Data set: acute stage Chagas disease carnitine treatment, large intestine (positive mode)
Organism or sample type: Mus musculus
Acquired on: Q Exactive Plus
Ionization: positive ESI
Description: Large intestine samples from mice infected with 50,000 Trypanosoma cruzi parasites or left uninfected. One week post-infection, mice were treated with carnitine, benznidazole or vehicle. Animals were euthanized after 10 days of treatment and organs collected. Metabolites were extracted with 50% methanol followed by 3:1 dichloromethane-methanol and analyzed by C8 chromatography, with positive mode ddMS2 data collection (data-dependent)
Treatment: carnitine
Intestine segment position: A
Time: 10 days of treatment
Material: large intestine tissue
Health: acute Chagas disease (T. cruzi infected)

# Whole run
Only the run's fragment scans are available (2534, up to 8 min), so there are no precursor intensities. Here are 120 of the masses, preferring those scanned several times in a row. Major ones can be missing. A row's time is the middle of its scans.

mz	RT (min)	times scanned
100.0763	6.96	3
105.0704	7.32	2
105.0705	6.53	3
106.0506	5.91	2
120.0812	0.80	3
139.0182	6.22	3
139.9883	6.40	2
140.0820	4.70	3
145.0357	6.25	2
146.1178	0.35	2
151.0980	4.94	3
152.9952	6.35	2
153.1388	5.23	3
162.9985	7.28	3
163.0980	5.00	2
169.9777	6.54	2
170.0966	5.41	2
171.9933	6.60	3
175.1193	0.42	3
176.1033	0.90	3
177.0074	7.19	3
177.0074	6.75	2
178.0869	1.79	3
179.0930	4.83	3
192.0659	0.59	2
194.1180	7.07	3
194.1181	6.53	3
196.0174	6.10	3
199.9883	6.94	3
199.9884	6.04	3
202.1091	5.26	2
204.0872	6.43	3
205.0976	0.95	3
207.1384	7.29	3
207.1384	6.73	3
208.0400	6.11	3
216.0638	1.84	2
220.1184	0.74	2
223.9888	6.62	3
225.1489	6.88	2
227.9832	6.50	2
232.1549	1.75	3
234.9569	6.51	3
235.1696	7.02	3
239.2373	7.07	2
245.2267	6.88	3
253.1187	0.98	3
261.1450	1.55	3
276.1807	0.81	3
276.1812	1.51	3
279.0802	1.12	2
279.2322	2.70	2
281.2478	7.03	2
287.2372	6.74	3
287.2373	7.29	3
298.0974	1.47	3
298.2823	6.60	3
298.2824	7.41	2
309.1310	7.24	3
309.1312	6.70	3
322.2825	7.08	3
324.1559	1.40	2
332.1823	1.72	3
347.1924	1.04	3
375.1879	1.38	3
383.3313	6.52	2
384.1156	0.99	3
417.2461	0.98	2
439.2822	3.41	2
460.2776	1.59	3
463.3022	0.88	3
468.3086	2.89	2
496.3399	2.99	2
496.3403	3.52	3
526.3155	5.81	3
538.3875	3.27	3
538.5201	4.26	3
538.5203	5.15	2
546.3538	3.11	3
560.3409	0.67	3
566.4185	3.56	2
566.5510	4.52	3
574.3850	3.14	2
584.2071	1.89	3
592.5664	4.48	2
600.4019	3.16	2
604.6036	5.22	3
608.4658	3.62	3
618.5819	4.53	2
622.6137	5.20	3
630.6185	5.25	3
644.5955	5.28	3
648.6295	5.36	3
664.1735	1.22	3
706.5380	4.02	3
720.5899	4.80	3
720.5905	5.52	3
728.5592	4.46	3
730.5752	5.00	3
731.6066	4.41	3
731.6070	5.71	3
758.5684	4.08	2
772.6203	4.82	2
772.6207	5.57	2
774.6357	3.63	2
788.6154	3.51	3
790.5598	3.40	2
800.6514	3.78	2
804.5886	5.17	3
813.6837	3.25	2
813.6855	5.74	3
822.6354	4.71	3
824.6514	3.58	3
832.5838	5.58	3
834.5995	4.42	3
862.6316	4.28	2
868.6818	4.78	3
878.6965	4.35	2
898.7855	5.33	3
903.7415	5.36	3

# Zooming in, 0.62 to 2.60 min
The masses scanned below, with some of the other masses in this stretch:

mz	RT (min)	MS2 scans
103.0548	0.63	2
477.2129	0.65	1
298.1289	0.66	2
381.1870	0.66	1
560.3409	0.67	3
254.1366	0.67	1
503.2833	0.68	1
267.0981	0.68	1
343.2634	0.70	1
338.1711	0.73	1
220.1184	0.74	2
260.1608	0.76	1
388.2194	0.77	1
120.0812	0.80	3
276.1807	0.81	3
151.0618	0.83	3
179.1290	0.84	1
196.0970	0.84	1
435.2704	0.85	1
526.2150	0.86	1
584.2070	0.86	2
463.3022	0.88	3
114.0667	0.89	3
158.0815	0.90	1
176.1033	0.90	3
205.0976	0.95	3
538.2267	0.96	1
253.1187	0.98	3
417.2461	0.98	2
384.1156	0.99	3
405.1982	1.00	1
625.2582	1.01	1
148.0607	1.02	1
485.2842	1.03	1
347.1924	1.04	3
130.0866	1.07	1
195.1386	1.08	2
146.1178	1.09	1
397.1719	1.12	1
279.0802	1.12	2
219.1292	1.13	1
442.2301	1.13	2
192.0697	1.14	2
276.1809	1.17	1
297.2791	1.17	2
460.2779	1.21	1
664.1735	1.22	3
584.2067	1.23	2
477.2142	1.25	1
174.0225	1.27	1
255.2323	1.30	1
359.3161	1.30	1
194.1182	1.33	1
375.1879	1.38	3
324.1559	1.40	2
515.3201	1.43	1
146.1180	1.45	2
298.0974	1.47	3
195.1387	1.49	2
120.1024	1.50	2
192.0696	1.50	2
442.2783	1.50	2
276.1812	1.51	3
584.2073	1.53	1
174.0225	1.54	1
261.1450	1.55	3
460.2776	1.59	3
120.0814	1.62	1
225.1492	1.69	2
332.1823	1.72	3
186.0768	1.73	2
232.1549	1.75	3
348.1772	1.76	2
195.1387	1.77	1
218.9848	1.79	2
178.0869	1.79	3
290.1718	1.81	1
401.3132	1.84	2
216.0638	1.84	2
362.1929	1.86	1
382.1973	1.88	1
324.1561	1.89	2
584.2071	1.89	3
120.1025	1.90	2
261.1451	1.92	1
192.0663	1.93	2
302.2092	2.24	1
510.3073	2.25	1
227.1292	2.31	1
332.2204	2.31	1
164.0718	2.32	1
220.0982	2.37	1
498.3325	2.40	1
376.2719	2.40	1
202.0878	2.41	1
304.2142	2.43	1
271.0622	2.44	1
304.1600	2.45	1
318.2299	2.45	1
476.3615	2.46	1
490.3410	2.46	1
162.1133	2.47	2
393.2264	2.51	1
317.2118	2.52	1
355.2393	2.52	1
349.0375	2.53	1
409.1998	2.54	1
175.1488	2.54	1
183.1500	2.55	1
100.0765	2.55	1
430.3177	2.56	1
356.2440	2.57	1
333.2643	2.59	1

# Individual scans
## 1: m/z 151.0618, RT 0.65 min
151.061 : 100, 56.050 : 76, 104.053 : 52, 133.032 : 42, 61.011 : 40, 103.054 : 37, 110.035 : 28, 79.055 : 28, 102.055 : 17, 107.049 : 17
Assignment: Ion formula C6H7N4O+; adduct and structure open.

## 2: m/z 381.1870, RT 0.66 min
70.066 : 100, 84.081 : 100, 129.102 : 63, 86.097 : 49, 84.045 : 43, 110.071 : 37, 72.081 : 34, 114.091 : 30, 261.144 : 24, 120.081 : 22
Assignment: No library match. Formula candidates: C15H29N2O9+, score 0.40. Small ions: 120.081 C8H10N+, 110.071 C5H8N3+, 86.097 C5H12N+, 84.081 C5H10N+, 84.045 C4H6NO+, 72.081 C4H10N+, 70.066 C4H8N+.

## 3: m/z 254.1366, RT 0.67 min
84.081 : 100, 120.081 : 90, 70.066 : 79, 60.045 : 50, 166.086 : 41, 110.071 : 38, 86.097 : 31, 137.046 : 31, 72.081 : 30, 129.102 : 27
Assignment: Tentatively the lipid CAR 4:0 (C11H21NO4, [M+Na]+). Another ion of the same compound would help confirm this. Confidence 0.54.
Peak formulas, by exact mass: 166.086: C9H12NO2+ | 120.081: C8H10N+ | 86.097: C5H12N+ | 84.081: C5H10N+ | 72.081: C4H10N+ | 70.066: C4H8N+ | 60.045: C2H6NO+

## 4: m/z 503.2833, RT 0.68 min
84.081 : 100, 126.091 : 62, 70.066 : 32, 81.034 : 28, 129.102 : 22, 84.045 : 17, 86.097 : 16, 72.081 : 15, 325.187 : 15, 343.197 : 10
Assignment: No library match. Formula: undetermined. Small ions: 86.097 C5H12N+, 84.081 C5H10N+, 84.045 C4H6NO+, 81.034 C5H5O+, 72.081 C4H10N+, 70.066 C4H8N+.

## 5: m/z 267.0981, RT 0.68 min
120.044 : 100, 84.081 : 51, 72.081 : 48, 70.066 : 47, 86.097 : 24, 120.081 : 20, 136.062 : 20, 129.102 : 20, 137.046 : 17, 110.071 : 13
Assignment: [M+H]+ of C12H14N2O5, probably Aminobenzoyl-glutamate, Nc1ccc(C(=O)NC(CCC(=O)O)C(=O)O)cc1. Confidence 0.71. Class: Carboxylic acids and derivatives.
Peak formulas, by exact mass: 137.046: C4H9O5+ | 136.062: C4H10NO4+ | 120.081: C8H10N+ | 120.044: C7H6NO+ from *C(=O)c1ccc(N)cc1 | 84.081: C5H10N+ | 72.081: C4H10N+ | 70.066: C4H8N+
Possible structures for C12H14N2O5 [M+H]+ (probability): Aminobenzoyl-glutamate, Nc1ccc(C(=O)NC(CCC(=O)O)C(=O)O)cc1 0.71 | none of these 0.29

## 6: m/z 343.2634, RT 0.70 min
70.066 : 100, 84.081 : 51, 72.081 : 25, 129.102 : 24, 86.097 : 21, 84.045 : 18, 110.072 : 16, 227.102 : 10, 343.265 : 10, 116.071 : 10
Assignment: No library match. Formula: undetermined. Small ions: 116.071 C5H10NO2+, 86.097 C5H12N+, 84.081 C5H10N+, 84.045 C4H6NO+, 72.081 C4H10N+, 70.066 C4H8N+.

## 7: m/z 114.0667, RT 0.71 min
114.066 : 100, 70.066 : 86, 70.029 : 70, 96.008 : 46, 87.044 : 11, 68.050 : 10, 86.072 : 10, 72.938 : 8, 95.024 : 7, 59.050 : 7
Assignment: Best ion formula, uncertain: C4H8N3O+.

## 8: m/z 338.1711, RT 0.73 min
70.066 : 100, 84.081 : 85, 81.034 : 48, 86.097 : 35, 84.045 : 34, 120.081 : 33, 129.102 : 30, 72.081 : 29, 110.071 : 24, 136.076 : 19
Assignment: Best ion formula, uncertain: C16H24N3O5+. Confidence 0.56.
Peak formulas, by exact mass: 136.076: C8H10NO+ | 129.102: C6H13N2O+ | 120.081: C8H10N+ | 110.071: C5H8N3+ | 86.097: C5H12N+ | 84.081: C5H10N+ | 84.045: C4H6NO+ | 81.034: C5H5O+ | 72.081: C4H10N+ | 70.066: C4H8N+

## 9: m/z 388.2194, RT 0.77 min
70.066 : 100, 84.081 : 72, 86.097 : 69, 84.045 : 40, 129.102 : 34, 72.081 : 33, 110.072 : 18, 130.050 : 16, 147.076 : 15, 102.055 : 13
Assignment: Best ion formula, uncertain: C16H30N5O6+. Another ion of the same compound would help confirm this. Confidence 0.83.
Peak formulas, by exact mass: 147.076: C5H11N2O3+ | 130.050: C5H8NO3+ | 129.102: C6H13N2O+ | 110.072: C5H8N3+ | 102.055: C4H8NO2+ | 86.097: C5H12N+ | 84.081: C5H10N+ | 84.045: C4H6NO+ | 72.081: C4H10N+ | 70.066: C4H8N+

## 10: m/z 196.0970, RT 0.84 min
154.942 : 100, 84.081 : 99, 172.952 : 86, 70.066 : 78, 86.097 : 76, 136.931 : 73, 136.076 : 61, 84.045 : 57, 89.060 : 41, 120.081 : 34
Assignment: Best ion formula, uncertain: C10H14NO3+. Another ion of the same compound would help confirm this. Confidence 0.84.
Peak formulas, by exact mass: 136.076: C8H10NO+ | 120.081: C8H10N+ | 89.060: C4H9O2+ | 84.081: C5H10N+ | 84.045: C4H6NO+ | 70.066: C4H8N+

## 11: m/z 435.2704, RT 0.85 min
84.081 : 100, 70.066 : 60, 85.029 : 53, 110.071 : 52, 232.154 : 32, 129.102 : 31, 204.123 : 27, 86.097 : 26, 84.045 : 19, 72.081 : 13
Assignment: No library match. Formula: undetermined. Small ions: 110.071 C5H8N3+, 86.097 C5H12N+, 85.029 C4H5O2+, 84.081 C5H10N+, 84.045 C4H6NO+, 72.081 C4H10N+, 70.066 C4H8N+.

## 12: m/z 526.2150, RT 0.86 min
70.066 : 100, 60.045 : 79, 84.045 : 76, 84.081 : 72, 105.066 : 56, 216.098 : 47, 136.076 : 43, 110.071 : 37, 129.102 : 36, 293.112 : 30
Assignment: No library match. Formula: undetermined. Small ions: 110.071 C5H8N3+, 105.066 C3H9N2O2+, 84.081 C5H10N+, 84.045 C4H6NO+, 70.066 C4H8N+, 60.045 C2H6NO+.

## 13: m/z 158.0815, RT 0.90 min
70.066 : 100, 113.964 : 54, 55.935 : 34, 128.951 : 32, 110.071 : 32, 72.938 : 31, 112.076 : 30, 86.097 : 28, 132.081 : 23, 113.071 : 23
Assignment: Best ion formula, uncertain: C7H12NO3+. Some main peaks are unassigned, so the spectrum may be mixed.

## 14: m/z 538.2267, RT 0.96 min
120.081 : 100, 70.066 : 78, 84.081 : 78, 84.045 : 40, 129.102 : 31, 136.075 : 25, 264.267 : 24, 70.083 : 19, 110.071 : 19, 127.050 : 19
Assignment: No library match. Formula: undetermined. Small ions: 127.050 C5H7N2O2+, 120.081 C8H10N+, 110.071 C5H8N3+, 84.081 C5H10N+, 84.045 C4H6NO+, 70.066 C4H8N+.

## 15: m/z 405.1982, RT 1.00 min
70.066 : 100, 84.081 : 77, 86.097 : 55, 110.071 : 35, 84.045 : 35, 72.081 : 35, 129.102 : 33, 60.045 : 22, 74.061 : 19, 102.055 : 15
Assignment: Ion C16H29N4O8+, likely [M+H]+ of C16H28N4O8; structure open. Confidence 0.88. Class: Polypeptides.
Peak formulas, by exact mass: 129.102: C6H13N2O+ | 110.071: C5H8N3+ | 102.055: C4H8NO2+ | 86.097: C5H12N+ | 84.081: C5H10N+ | 84.045: C4H6NO+ | 74.061: C3H8NO+ | 72.081: C4H10N+ | 70.066: C4H8N+ | 60.045: C2H6NO+

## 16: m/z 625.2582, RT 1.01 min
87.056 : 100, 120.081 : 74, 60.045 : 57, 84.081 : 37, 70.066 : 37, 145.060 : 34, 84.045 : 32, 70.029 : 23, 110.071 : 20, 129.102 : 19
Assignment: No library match. Formula: undetermined. Small ions: 145.060 C5H9N2O3+, 120.081 C8H10N+, 110.071 C5H8N3+, 87.056 C3H7N2O+, 84.081 C5H10N+, 84.045 C4H6NO+, 70.066 C4H8N+, 70.029 C3H4NO+, 60.045 C2H6NO+.

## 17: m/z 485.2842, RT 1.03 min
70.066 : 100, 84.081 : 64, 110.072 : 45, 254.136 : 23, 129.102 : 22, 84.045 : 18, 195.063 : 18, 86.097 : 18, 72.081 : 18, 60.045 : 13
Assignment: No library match. Formula: undetermined. Small ions: 86.097 C5H12N+, 84.081 C5H10N+, 84.045 C4H6NO+, 72.081 C4H10N+, 70.066 C4H8N+, 60.045 C2H6NO+.

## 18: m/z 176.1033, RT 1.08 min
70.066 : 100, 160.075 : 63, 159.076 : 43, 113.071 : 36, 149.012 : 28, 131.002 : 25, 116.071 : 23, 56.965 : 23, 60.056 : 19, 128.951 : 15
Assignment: Tentatively Citrulline, NC(=O)NCCCC(N)C(=O)O (C6H13N3O3, [M+H]+). Confidence 0.65. Class: Carboxylic acids and derivatives. This scan alone may not settle the call.
Peak formulas, by exact mass: 159.076: C6H11N2O3+ | 116.071: C5H10NO2+ | 113.071: C5H9N2O+ | 70.066: C4H8N+
Possible structures for C6H13N3O3 [M+H]+ (probability): Citrulline, NC(=O)NCCCC(N)C(=O)O 0.65 | none of these 0.35

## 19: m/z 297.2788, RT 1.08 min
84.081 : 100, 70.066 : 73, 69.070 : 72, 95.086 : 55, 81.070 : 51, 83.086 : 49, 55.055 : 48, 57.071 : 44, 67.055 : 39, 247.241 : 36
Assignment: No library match. Formula: undetermined. Small ions: 95.086 C7H11+, 84.081 C5H10N+, 83.086 C6H11+, 81.070 C6H9+, 70.066 C4H8N+, 69.070 C5H9+, 67.055 C5H7+, 57.071 C4H9+, 55.055 C4H7+.

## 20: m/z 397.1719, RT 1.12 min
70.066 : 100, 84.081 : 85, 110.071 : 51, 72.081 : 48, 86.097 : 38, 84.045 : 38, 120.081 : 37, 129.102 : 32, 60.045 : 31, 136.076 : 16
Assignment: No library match. Formula candidates: C17H25N4O7+, score 0.19. Small ions: 120.081 C8H10N+, 110.071 C5H8N3+, 86.097 C5H12N+, 84.081 C5H10N+, 84.045 C4H6NO+, 72.081 C4H10N+, 70.066 C4H8N+, 60.045 C2H6NO+.

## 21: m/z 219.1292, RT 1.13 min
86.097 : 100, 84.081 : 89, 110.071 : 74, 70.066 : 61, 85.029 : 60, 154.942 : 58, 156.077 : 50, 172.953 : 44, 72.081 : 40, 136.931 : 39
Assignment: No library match. Formula: undetermined. Small ions: 86.097 C5H12N+, 84.081 C5H10N+, 72.081 C4H10N+, 70.066 C4H8N+.

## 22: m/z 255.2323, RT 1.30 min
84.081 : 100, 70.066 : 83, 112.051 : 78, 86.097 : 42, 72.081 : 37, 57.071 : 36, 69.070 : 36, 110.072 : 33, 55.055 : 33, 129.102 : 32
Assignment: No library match. Formula: undetermined. Small ions: 69.070 C5H9+, 57.071 C4H9+, 55.055 C4H7+.

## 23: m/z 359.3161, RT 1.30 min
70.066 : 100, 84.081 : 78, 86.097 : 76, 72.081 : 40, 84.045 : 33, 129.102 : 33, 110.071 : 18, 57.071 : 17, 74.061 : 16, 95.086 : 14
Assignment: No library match. Formula candidates: C22H39N4+, score 0.45. Small ions: 110.071 C5H8N3+, 95.086 C7H11+, 86.097 C5H12N+, 84.081 C5H10N+, 84.045 C4H6NO+, 74.061 C3H8NO+, 72.081 C4H10N+, 70.066 C4H8N+, 57.071 C4H9+.

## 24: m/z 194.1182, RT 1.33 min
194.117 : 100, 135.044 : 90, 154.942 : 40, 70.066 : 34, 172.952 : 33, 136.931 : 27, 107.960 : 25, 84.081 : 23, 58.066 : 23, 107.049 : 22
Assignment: Ion C11H16NO2+, likely [M+H]+ of C11H15NO2; structure open. Confidence 0.77.
Peak formulas, by exact mass: 194.117: precursor | 135.044: C8H7O2+ | 107.049: C7H7O+ | 84.081: C5H10N+ | 70.066: C4H8N+ | 58.066: C3H8N+
Possible structures for C11H15NO2 [M+H]+ (probability): 1,3-Benzodioxolylbutanamine, CCC(N)Cc1ccc2c(c1)OCO2 0.13 | 2-(2,3-dihydro-1,4-benzodioxin-3-yl)propan-1-amine, CC(CN)C1COc2ccccc2O1 0.04 | 2-[2-(methylamino)ethyl]-2,3-dihydro-1-benzofuran-4-ol, CNCCC1Cc2c(O)cccc2O1 0.03 | none of these 0.80

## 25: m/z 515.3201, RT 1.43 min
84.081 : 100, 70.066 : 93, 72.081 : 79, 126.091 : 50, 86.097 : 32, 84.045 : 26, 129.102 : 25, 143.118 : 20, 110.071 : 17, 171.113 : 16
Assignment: Best ion formula, uncertain: C23H43N6O7+. Confidence 0.68.
Peak formulas, by exact mass: 171.113: C8H15N2O2+ | 143.118: C7H15N2O+ | 129.102: C6H13N2O+ | 126.091: C7H12NO+ | 110.071: C5H8N3+ | 86.097: C5H12N+ | 84.081: C5H10N+ | 84.045: C4H6NO+ | 72.081: C4H10N+ | 70.066: C4H8N+

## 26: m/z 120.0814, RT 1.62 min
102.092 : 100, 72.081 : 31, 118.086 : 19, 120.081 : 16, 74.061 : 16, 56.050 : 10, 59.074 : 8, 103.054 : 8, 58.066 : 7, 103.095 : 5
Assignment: Ion formula C8H10N+; adduct and structure open.

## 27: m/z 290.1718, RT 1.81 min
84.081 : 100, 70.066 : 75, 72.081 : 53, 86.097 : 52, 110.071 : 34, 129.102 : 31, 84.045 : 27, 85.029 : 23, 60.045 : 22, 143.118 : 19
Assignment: Best ion formula, uncertain: C12H24N3O5+. Confidence 0.69.
Peak formulas, by exact mass: 143.118: C7H15N2O+ | 129.102: C6H13N2O+ | 110.071: C5H8N3+ | 86.097: C5H12N+ | 85.029: C4H5O2+ | 84.081: C5H10N+ | 84.045: C4H6NO+ | 72.081: C4H10N+ | 70.066: C4H8N+ | 60.045: C2H6NO+

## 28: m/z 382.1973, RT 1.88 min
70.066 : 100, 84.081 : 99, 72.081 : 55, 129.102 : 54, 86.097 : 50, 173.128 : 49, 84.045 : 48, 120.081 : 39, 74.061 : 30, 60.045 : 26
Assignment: [M+H]+ of C18H27N3O6; a weak lead is Val-Thr-Tyr, CC(C)C(N)C(=O)NC(C(=O)NC(Cc1ccc(O)cc1)C(=O)O)C(C)O or something close to it. Confidence 0.51.
Peak formulas, by exact mass: 173.128: C8H17N2O2+ | 129.102: C6H13N2O+ | 120.081: C8H10N+ | 86.097: C5H12N+ | 84.081: C5H10N+ | 84.045: C4H6NO+ | 74.061: C3H8NO+ | 72.081: C4H10N+ | 70.066: C4H8N+ | 60.045: C2H6NO+
Possible structures for C18H27N3O6 [M+H]+ (probability): Val-Thr-Tyr, CC(C)C(N)C(=O)NC(C(=O)NC(Cc1ccc(O)cc1)C(=O)O)C(C)O 0.10 | Thr-Val-Tyr, CC(C)C(NC(=O)C(N)C(C)O)C(=O)NC(Cc1ccc(O)cc1)C(=O)O 0.05 | none of these 0.85

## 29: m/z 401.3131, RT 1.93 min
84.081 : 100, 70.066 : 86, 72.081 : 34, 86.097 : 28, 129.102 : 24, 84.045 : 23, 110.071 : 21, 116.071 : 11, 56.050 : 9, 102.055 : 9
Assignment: Best ion formula, uncertain: C20H41N4O4+. Confidence 0.74.
Peak formulas, by exact mass: 129.102: C6H13N2O+ | 116.071: C5H10NO2+ | 110.071: C5H8N3+ | 102.055: C4H8NO2+ | 86.097: C5H12N+ | 84.081: C5H10N+ | 84.045: C4H6NO+ | 72.081: C4H10N+ | 70.066: C4H8N+ | 56.050: C3H6N+

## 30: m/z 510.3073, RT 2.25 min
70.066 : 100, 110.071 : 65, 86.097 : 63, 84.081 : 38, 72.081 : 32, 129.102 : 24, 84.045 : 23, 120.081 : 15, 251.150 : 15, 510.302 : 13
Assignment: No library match. Formula: undetermined. Small ions: 120.081 C8H10N+, 110.071 C5H8N3+, 86.097 C5H12N+, 84.081 C5H10N+, 84.045 C4H6NO+, 72.081 C4H10N+, 70.066 C4H8N+.

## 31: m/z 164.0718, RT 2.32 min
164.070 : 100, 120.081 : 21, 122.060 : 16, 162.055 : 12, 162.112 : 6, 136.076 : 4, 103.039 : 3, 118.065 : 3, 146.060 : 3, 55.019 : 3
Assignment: Ion C9H10NO2+, likely [M+H]+ of C9H9NO2; structure open. Confidence 0.85.
Peak formulas, by exact mass: 164.070: precursor | 146.060: C9H8NO+ | 136.076: C8H10NO+ | 122.060: C7H8NO+ | 120.081: C8H10N+ | 118.065: C8H8N+ | 55.019: C3H3O+

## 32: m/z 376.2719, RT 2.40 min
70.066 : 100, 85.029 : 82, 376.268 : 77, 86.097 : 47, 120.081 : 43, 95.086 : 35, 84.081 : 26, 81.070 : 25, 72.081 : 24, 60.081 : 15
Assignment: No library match. Formula: undetermined. Small ions: 120.081 C8H10N+, 95.086 C7H11+, 86.097 C5H12N+, 85.029 C4H5O2+, 84.081 C5H10N+, 81.070 C6H9+, 72.081 C4H10N+, 70.066 C4H8N+, 60.081 C3H10N+.

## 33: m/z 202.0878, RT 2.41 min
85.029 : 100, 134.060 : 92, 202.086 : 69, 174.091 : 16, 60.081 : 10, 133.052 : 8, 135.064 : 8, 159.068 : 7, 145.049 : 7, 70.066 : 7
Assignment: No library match. Formula: undetermined. Small ions: 70.066 C4H8N+, 60.081 C3H10N+.

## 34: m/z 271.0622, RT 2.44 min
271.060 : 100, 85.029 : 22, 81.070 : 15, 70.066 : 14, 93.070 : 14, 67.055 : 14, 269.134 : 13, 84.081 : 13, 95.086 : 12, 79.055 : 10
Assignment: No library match. Formula: undetermined. Small ions: 95.086 C7H11+, 93.070 C7H9+, 85.029 C4H5O2+, 81.070 C6H9+, 79.055 C6H7+, 70.066 C4H8N+, 67.055 C5H7+.

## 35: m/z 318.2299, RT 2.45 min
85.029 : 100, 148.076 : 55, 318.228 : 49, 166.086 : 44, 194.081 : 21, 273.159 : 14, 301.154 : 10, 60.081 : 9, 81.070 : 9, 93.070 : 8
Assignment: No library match. Formula: undetermined. Small ions: 93.070 C7H9+, 85.029 C4H5O2+, 81.070 C6H9+, 60.081 C3H10N+.

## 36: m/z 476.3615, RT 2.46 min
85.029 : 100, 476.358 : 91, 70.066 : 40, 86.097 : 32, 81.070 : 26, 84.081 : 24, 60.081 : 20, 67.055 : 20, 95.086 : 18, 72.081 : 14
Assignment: Tentatively the lipid CAR 18:0;O3 (C25H49NO7, [M+H]+). Confidence 0.53.
Peak formulas, by exact mass: 476.358: precursor | 95.086: C7H11+ | 86.097: C5H12N+ | 85.029: C4H5O2+ | 84.081: C5H10N+ | 81.070: C6H9+ | 72.081: C4H10N+ | 70.066: C4H8N+ | 67.055: C5H7+ | 60.081: C3H10N+

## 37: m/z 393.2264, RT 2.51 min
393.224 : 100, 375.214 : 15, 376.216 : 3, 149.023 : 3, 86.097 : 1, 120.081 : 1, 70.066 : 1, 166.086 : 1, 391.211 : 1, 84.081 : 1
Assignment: Tentatively 6-keto-PGF1a, CCCCCC(O)C=CC1C(O)CC(O)C1CC(=O)CCCCC(=O)O (C20H34O6, [M+Na]+). Confidence 0.69.
Peak formulas, by exact mass: 393.224: precursor | 375.214: C20H32NaO5+ | 149.023: C8H5O3+
Possible structures for C20H34O6 [M+Na]+ (probability): 6-keto-PGF1a, CCCCCC(O)C=CC1C(O)CC(O)C1CC(=O)CCCCC(=O)O 0.69 | grayanotoxin III, CC1(O)CC23CC(O)C4(O)C(CC(O)C4(C)C)C(C)(O)C2CCC1C3O 0.05 | CC1(O)CC23CC1CCC2C(C)(O)C1CC(O)C(C)(C)C1(O)C(O)C3O 0.04 | Kalmanol, CC1(O)CC2(O)CC(O)C3(O)C(CC(O)C3(C)C)C(C)(O)C3CCC1C32 0.03 | none of these 0.19

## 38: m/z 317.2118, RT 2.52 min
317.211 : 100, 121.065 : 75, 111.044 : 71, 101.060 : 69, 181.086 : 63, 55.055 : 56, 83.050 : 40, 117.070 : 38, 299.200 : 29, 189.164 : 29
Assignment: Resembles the [M+H]+ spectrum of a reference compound (CCC=CCC(O)C=CC1C(O)CC2OC(=CCCCC(=O)O)CC21, m/z 351.2166); the precursor differs by -H2O2. Likely C20H28O3, observed as [M+H]+. The formula is firmer than the structure.
Peak formulas, by exact mass: 317.211: precursor | 299.200: C20H27O2+ | 181.086: C10H13O3+ | 121.065: C8H9O+ | 117.070: C9H9+ | 111.044: C6H7O2+ | 101.060: C5H9O2+ | 83.050: C5H7O+ | 55.055: C4H7+

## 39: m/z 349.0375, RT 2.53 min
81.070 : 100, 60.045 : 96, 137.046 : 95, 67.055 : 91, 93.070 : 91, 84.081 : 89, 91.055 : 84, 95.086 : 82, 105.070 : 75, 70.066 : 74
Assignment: [M+K]+ of C12H14N4O4S, probably Sulfadimethoxine, COc1cc(NS(=O)(=O)c2ccc(N)cc2)nc(OC)n1. This scan alone may not settle the call. Confidence 0.73.
Peak formulas, by exact mass: 137.046: C5H5N4O+ | 105.070: C8H9+ | 95.086: C7H11+ | 93.070: C7H9+ | 91.055: C7H7+ | 84.081: C5H10N+ | 81.070: C6H9+ | 70.066: C4H8N+ | 67.055: C5H7+ | 60.045: C2H6NO+
Possible structures for C12H14N4O4S [M+K]+ (probability): Sulfadimethoxine, COc1cc(NS(=O)(=O)c2ccc(N)cc2)nc(OC)n1 0.73 | none of these 0.27

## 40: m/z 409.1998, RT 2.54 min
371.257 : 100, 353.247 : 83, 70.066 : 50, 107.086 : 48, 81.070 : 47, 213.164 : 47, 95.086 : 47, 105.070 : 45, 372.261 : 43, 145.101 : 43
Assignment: Elutes with scan 37, and the two masses fit one molecule, C20H34O6, as [M+Na]+ there and [M+K]+ here. Without that clue: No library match. Formula: undetermined. Small ions: 145.101 C11H13+, 107.086 C8H11+, 105.070 C8H9+, 95.086 C7H11+, 81.070 C6H9+, 70.066 C4H8N+.

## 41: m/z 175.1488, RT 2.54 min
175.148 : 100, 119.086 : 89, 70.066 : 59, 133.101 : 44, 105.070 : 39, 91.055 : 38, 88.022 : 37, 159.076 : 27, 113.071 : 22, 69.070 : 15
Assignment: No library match. Formula: undetermined. Neutral losses: C3H6 to 133.101, C4H8 to 119.086. Small ions: 133.101 C10H13+, 119.086 C9H11+, 105.070 C8H9+, 91.055 C7H7+, 69.070 C5H9+.

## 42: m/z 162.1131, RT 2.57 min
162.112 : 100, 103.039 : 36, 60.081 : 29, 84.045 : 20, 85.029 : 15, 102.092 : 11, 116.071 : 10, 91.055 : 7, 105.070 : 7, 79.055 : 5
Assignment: Ion formula C7H16NO3+; adduct and structure open. Confidence 1.00.
Peak formulas, by exact mass: 162.112: precursor | 116.071: C5H10NO2+ | 103.039: C4H7O3+ | 102.092: C5H12NO+ | 91.055: C7H7+ | 85.029: C4H5O2+ | 84.045: C4H6NO+ | 79.055: C6H7+ | 60.081: C3H10N+

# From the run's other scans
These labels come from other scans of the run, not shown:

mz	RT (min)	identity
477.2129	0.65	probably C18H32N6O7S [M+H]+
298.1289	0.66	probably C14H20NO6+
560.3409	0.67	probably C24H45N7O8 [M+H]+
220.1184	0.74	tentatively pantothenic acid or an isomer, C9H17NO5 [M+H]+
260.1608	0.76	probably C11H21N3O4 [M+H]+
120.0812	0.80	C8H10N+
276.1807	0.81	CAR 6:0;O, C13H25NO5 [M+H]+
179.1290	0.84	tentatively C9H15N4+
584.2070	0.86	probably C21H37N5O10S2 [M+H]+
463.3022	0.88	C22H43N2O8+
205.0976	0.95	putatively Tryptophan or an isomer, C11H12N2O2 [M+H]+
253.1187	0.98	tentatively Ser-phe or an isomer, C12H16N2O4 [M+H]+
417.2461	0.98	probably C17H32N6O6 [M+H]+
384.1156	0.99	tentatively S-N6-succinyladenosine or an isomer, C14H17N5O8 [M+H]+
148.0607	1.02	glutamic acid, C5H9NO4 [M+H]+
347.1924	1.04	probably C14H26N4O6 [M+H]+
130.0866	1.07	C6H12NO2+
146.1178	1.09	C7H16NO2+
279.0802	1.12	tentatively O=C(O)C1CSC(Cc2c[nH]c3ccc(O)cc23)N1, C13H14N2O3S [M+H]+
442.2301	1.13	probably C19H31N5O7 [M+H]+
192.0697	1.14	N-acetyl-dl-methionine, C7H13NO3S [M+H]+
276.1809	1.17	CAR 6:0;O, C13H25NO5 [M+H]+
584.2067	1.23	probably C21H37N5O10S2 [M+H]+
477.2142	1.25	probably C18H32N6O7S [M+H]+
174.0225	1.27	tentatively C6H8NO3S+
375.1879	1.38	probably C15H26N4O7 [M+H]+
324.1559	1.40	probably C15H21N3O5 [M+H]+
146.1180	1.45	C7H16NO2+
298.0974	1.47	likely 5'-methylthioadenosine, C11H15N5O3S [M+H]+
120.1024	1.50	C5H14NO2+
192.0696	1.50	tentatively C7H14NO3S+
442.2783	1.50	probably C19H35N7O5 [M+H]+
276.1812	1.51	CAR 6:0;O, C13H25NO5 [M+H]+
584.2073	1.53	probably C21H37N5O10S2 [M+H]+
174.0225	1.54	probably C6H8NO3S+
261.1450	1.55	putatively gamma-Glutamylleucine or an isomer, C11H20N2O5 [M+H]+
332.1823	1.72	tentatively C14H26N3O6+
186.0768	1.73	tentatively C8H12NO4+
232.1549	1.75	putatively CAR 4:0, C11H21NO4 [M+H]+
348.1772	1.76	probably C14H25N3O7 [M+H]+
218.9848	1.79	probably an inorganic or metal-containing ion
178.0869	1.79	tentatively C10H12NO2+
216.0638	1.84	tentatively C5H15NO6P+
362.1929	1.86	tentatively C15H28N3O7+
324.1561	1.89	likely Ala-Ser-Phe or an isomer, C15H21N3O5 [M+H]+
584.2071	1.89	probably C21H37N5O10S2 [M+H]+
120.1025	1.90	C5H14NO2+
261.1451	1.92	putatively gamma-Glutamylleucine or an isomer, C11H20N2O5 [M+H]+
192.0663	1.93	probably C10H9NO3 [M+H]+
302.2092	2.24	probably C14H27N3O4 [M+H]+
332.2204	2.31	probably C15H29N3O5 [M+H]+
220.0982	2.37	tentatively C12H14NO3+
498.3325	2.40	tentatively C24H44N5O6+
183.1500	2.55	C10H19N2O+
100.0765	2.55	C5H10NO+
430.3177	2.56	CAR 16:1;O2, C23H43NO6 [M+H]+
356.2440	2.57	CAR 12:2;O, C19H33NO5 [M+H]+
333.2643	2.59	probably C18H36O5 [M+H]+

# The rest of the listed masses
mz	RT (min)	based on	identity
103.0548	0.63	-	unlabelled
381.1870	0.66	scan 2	unlabelled
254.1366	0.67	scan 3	tentatively CAR 4:0, C11H21NO4 [M+Na]+
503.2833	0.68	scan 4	unlabelled
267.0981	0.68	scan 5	likely Aminobenzoyl-glutamate, C12H14N2O5 [M+H]+
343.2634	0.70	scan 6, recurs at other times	unlabelled (perhaps background, or a peak's tail)
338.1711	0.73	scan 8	tentatively C16H24N3O5+
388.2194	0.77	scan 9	tentatively C16H30N5O6+
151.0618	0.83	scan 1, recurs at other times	probably C6H7N4O+ (perhaps background, or a peak's tail)
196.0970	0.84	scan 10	tentatively C10H14NO3+
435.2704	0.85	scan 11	unlabelled
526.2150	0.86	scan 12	unlabelled
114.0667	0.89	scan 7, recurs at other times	tentatively C4H8N3O+ (perhaps background, or a peak's tail)
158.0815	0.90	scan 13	tentatively C7H12NO3+ (the spectrum may be mixed)
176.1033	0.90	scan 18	tentatively Citrulline, C6H13N3O3 [M+H]+
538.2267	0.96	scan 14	unlabelled
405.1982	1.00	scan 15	probably C16H28N4O8 [M+H]+
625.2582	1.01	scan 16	unlabelled
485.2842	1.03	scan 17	unlabelled
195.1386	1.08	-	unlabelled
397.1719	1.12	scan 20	unlabelled
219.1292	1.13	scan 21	unlabelled
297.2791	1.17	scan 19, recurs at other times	unlabelled (perhaps background, or a peak's tail)
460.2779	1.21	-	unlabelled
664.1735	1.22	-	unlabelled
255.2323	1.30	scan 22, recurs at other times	unlabelled (perhaps background, or a peak's tail)
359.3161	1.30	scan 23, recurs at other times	unlabelled (perhaps background, or a peak's tail)
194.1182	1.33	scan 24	probably C11H15NO2 [M+H]+
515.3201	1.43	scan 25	tentatively C23H43N6O7+
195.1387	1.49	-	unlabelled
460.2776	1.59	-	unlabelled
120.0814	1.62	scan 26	probably C8H10N+
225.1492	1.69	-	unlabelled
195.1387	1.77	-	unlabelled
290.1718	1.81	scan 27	tentatively C12H24N3O5+
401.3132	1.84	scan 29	tentatively C20H41N4O4+
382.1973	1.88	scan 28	tentatively Val-Thr-Tyr or an isomer, C18H27N3O6 [M+H]+
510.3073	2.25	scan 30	unlabelled
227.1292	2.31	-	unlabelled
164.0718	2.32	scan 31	probably C9H9NO2 [M+H]+
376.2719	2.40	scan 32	unlabelled
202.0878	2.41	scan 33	unlabelled
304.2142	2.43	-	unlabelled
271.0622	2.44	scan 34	unlabelled
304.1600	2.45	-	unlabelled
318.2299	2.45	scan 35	unlabelled
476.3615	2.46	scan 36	tentatively CAR 18:0;O3, C25H49NO7 [M+H]+
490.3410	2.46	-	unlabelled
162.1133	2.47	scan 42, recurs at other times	C7H16NO3+ (perhaps background, or a peak's tail)
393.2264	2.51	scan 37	tentatively 6-keto-PGF1a, C20H34O6 [M+Na]+
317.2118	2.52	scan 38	probably C20H28O3 [M+H]+
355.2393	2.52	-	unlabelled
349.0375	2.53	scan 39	likely Sulfadimethoxine, C12H14N4O4S [M+K]+, often an added standard
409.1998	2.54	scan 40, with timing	probably [M+K]+ of the molecule that gives 393.2264 (tentatively 6-keto-PGF1a)
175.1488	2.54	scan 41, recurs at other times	unlabelled (perhaps background, or a peak's tail)

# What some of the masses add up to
- At 2.51 min, 2 masses probably come from one molecule, tentatively 6-keto-PGF1a (C20H34O6): 393.2264 [M+Na]+ and 409.1998 [M+K]+.